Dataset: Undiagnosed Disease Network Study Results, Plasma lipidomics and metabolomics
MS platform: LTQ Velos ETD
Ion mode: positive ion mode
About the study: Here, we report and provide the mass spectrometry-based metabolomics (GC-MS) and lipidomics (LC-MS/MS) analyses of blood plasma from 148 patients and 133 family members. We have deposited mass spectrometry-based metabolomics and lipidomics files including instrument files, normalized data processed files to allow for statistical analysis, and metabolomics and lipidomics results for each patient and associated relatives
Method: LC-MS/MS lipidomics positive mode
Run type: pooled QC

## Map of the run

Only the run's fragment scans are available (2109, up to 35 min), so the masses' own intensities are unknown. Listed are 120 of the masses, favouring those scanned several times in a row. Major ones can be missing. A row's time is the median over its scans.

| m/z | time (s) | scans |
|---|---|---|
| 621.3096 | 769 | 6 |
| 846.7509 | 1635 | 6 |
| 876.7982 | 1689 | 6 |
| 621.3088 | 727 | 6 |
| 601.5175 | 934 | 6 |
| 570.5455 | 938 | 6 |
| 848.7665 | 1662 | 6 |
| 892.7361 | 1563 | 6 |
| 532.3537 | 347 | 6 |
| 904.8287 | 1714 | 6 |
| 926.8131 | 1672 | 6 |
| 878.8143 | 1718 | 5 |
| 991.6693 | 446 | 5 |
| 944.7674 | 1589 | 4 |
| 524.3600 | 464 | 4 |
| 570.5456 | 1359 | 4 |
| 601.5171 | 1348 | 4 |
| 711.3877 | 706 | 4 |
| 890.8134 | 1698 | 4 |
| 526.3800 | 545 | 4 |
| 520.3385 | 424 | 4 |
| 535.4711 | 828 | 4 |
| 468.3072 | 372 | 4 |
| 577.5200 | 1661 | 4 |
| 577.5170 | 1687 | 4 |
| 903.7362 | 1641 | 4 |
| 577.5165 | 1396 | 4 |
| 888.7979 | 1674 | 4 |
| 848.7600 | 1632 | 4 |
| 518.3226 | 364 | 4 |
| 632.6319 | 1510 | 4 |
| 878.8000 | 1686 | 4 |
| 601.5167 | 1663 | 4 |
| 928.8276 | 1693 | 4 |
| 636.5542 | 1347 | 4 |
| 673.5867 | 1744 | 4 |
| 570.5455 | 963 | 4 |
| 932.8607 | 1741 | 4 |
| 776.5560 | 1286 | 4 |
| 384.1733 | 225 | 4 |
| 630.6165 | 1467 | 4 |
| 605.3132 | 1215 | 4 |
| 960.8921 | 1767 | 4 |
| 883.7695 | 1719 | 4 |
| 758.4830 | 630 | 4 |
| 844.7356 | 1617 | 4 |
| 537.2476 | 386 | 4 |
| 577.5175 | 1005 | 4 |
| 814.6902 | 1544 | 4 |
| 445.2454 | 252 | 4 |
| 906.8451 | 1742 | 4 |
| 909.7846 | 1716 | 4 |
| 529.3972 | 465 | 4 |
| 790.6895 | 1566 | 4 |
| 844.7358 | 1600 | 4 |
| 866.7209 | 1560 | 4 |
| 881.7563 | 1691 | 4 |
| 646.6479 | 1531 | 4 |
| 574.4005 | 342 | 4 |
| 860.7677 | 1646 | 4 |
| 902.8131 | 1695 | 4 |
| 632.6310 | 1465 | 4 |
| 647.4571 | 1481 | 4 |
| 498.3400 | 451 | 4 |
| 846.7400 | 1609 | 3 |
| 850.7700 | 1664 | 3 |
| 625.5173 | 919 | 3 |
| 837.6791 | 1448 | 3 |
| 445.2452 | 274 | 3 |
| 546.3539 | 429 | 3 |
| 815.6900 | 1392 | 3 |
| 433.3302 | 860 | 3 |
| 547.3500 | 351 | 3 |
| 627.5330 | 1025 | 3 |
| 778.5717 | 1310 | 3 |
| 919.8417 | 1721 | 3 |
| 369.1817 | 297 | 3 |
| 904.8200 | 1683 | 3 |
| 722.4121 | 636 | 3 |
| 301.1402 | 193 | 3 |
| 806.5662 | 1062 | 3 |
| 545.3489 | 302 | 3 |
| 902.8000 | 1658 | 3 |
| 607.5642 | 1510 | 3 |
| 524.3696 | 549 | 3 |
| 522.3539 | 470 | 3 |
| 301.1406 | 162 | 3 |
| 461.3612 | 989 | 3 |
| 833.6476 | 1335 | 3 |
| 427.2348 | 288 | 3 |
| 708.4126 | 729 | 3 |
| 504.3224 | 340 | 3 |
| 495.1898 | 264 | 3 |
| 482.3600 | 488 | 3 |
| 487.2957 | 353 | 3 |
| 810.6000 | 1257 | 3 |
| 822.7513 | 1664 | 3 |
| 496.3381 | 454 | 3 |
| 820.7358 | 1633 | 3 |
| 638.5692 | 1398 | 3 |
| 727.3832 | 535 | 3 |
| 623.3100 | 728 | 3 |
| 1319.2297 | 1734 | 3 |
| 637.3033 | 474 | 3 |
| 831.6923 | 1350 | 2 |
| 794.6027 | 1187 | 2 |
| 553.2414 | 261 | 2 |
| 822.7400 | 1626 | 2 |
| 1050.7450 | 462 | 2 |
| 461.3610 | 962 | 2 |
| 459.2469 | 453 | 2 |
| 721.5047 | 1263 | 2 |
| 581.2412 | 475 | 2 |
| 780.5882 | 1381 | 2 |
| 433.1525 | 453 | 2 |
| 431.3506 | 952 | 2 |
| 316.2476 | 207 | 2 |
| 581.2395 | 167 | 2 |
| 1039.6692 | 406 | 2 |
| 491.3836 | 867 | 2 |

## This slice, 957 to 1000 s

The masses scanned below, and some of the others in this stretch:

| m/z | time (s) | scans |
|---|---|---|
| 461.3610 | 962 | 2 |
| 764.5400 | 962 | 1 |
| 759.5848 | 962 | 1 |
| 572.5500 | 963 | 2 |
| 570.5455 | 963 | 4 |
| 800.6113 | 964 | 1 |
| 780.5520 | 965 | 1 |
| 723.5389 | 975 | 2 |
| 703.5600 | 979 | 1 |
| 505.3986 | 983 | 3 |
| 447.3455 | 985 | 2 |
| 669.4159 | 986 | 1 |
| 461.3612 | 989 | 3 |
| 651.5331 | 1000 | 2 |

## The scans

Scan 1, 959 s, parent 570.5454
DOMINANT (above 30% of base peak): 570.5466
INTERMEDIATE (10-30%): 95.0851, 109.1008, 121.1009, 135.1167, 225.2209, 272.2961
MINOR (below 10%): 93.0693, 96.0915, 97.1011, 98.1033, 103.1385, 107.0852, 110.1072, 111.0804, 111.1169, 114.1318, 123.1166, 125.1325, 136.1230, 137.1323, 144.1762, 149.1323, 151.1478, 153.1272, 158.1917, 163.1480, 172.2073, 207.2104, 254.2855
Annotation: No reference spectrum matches. No confident formula. By mass alone: 163.1480 C12H19+, 153.1272 C10H17O+, 151.1478 C11H19+, 149.1323 C11H17+, 137.1323 C10H17+, 135.1167 C10H15+, 125.1325 C9H17+, 123.1166 C9H15+, 121.1009 C9H13+, 111.1169 C8H15+, 109.1008 C8H13+, 107.0852 C8H11+, 97.1011 C7H13+, 95.0851 C7H11+, 93.0693 C7H9+.

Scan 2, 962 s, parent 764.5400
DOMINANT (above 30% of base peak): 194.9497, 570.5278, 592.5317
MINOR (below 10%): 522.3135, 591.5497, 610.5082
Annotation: Ion formula probably C40H79NO10P+.

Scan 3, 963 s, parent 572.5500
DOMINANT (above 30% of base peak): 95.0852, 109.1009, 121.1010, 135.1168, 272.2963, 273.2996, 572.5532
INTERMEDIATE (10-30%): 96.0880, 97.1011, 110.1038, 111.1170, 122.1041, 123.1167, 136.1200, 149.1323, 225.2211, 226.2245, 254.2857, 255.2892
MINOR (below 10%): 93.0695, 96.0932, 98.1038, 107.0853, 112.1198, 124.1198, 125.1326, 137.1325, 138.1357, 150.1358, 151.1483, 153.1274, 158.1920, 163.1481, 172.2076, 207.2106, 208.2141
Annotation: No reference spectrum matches. No confident formula. By mass alone: 163.1481 C12H19+, 153.1274 C10H17O+, 151.1483 C11H19+, 149.1323 C11H17+, 137.1325 C10H17+, 135.1168 C10H15+, 125.1326 C9H17+, 123.1167 C9H15+, 121.1010 C9H13+, 111.1170 C8H15+, 109.1009 C8H13+, 107.0853 C8H11+, 97.1011 C7H13+, 95.0852 C7H11+, 93.0695 C7H9+.

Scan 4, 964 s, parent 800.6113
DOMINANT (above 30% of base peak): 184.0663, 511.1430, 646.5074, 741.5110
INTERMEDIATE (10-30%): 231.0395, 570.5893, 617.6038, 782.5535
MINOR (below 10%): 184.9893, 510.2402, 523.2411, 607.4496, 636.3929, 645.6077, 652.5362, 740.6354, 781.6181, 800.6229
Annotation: Ion formula probably C45H87NO8P+. A better scan would help confirm this. Much of the strong signal is not assigned to this ion.

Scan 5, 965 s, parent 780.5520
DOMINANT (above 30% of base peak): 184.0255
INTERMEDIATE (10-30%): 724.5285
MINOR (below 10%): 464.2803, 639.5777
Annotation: Ion formula probably C44H79NO8P+. A better scan would help confirm this.

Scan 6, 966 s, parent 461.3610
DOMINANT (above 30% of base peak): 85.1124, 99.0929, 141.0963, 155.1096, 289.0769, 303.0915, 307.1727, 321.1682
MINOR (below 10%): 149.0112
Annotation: Ion formula probably C29H49O4+. A better scan would help confirm this. Much of the strong signal is not assigned to this ion.

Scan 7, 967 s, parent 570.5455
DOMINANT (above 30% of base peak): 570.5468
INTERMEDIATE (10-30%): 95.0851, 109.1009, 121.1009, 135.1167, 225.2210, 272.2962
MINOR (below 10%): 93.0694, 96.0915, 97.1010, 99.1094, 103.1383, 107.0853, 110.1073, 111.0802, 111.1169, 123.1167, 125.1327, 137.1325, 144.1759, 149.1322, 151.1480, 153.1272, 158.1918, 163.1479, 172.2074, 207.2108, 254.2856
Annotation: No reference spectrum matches. No confident formula. By mass alone: 163.1479 C12H19+, 153.1272 C10H17O+, 151.1480 C11H19+, 149.1322 C11H17+, 137.1325 C10H17+, 135.1167 C10H15+, 125.1327 C9H17+, 123.1167 C9H15+, 121.1009 C9H13+, 111.1169 C8H15+, 111.0802 C7H11O+, 109.1009 C8H13+, 107.0853 C8H11+, 97.1010 C7H13+, 95.0851 C7H11+, 93.0694 C7H9+.

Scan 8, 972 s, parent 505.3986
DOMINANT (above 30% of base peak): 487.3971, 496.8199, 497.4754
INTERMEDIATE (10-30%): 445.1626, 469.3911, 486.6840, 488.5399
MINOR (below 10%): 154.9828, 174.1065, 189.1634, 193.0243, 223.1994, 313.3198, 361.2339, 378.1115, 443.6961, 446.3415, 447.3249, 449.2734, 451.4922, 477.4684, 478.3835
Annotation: Ion formula probably C30H53N2O4+. A better scan would help confirm this. Much of the strong signal is not assigned to this ion.

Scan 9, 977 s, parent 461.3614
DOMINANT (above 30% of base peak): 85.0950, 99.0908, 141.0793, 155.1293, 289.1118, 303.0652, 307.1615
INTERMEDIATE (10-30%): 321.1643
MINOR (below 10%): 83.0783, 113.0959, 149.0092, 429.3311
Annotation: Ion formula C29H49O4+; adduct and structure open. A better scan would help confirm this. Much of the strong signal is not assigned to this ion.

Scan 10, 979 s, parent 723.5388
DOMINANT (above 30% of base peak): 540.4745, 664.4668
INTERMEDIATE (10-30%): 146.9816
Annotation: A weak lead: SM 34:2;O2, C39H77N2O6P, [M+Na]+.
Fragment ions: 664.4668: C36H68NNaO6P+ (C3H9N lost); 146.9816: C2H5NaO4P+

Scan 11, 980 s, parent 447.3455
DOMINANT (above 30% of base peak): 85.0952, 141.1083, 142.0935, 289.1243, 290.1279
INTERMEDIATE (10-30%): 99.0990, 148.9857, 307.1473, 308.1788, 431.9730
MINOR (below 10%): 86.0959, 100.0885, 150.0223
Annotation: Ion formula probably C28H47O4+. A better scan would help confirm this. Much of the strong signal is not assigned to this ion.

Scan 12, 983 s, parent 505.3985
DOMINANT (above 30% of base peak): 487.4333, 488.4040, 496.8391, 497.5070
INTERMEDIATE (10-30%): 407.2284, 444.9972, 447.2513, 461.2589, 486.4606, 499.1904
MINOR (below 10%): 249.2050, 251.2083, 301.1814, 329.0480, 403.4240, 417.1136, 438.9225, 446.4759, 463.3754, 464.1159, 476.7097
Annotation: Ion formula probably C30H53N2O4+. A better scan would help confirm this. Much of the strong signal is not assigned to this ion.

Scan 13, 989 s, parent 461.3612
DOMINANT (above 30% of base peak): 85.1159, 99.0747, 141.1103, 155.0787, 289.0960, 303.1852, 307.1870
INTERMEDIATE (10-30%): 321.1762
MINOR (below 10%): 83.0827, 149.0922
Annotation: Ion formula C29H49O4+; adduct and structure open. A better scan would help confirm this. Much of the strong signal is not assigned to this ion.

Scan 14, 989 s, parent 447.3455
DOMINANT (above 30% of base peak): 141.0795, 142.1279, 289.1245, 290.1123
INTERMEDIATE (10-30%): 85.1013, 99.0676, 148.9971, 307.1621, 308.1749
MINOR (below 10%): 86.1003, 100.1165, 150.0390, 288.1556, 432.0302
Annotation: Ion formula probably C28H47O4+. A better scan would help confirm this. Much of the strong signal is not assigned to this ion.

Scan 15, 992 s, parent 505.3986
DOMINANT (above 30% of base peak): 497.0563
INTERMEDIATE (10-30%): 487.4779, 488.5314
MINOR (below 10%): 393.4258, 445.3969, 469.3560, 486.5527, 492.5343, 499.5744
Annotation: Ion formula probably C30H53N2O4+. A better scan would help confirm this. Much of the strong signal is not assigned to this ion.

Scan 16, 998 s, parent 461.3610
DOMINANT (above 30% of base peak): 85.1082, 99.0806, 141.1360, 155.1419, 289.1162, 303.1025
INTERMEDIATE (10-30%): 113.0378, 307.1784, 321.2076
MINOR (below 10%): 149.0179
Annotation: Ion formula probably C29H49O4+. A better scan would help confirm this. Much of the strong signal is not assigned to this ion.

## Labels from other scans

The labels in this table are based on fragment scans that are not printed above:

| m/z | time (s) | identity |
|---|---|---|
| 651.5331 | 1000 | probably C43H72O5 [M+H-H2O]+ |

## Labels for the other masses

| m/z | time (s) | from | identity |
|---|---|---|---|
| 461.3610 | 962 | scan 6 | tentatively C29H49O4+ (the spectrum may be mixed) |
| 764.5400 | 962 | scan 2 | tentatively C40H79NO10P+ |
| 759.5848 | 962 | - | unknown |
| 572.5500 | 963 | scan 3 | unknown |
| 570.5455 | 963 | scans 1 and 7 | unknown |
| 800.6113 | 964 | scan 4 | tentatively C45H87NO8P+ (the spectrum may be mixed) |
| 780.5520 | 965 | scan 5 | tentatively C44H79NO8P+ |
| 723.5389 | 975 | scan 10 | tentatively SM 34:2;O2, C39H77N2O6P [M+Na]+ |
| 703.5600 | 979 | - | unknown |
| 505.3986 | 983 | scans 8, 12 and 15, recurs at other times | tentatively C30H53N2O4+ (the spectrum may be mixed) (perhaps background, or a peak's tail) |
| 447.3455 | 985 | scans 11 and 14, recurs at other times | tentatively C28H47O4+ (the spectrum may be mixed) (perhaps background, or a peak's tail) |
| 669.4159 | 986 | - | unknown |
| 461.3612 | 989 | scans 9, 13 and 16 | probably C29H49O4+ (the spectrum may be mixed) |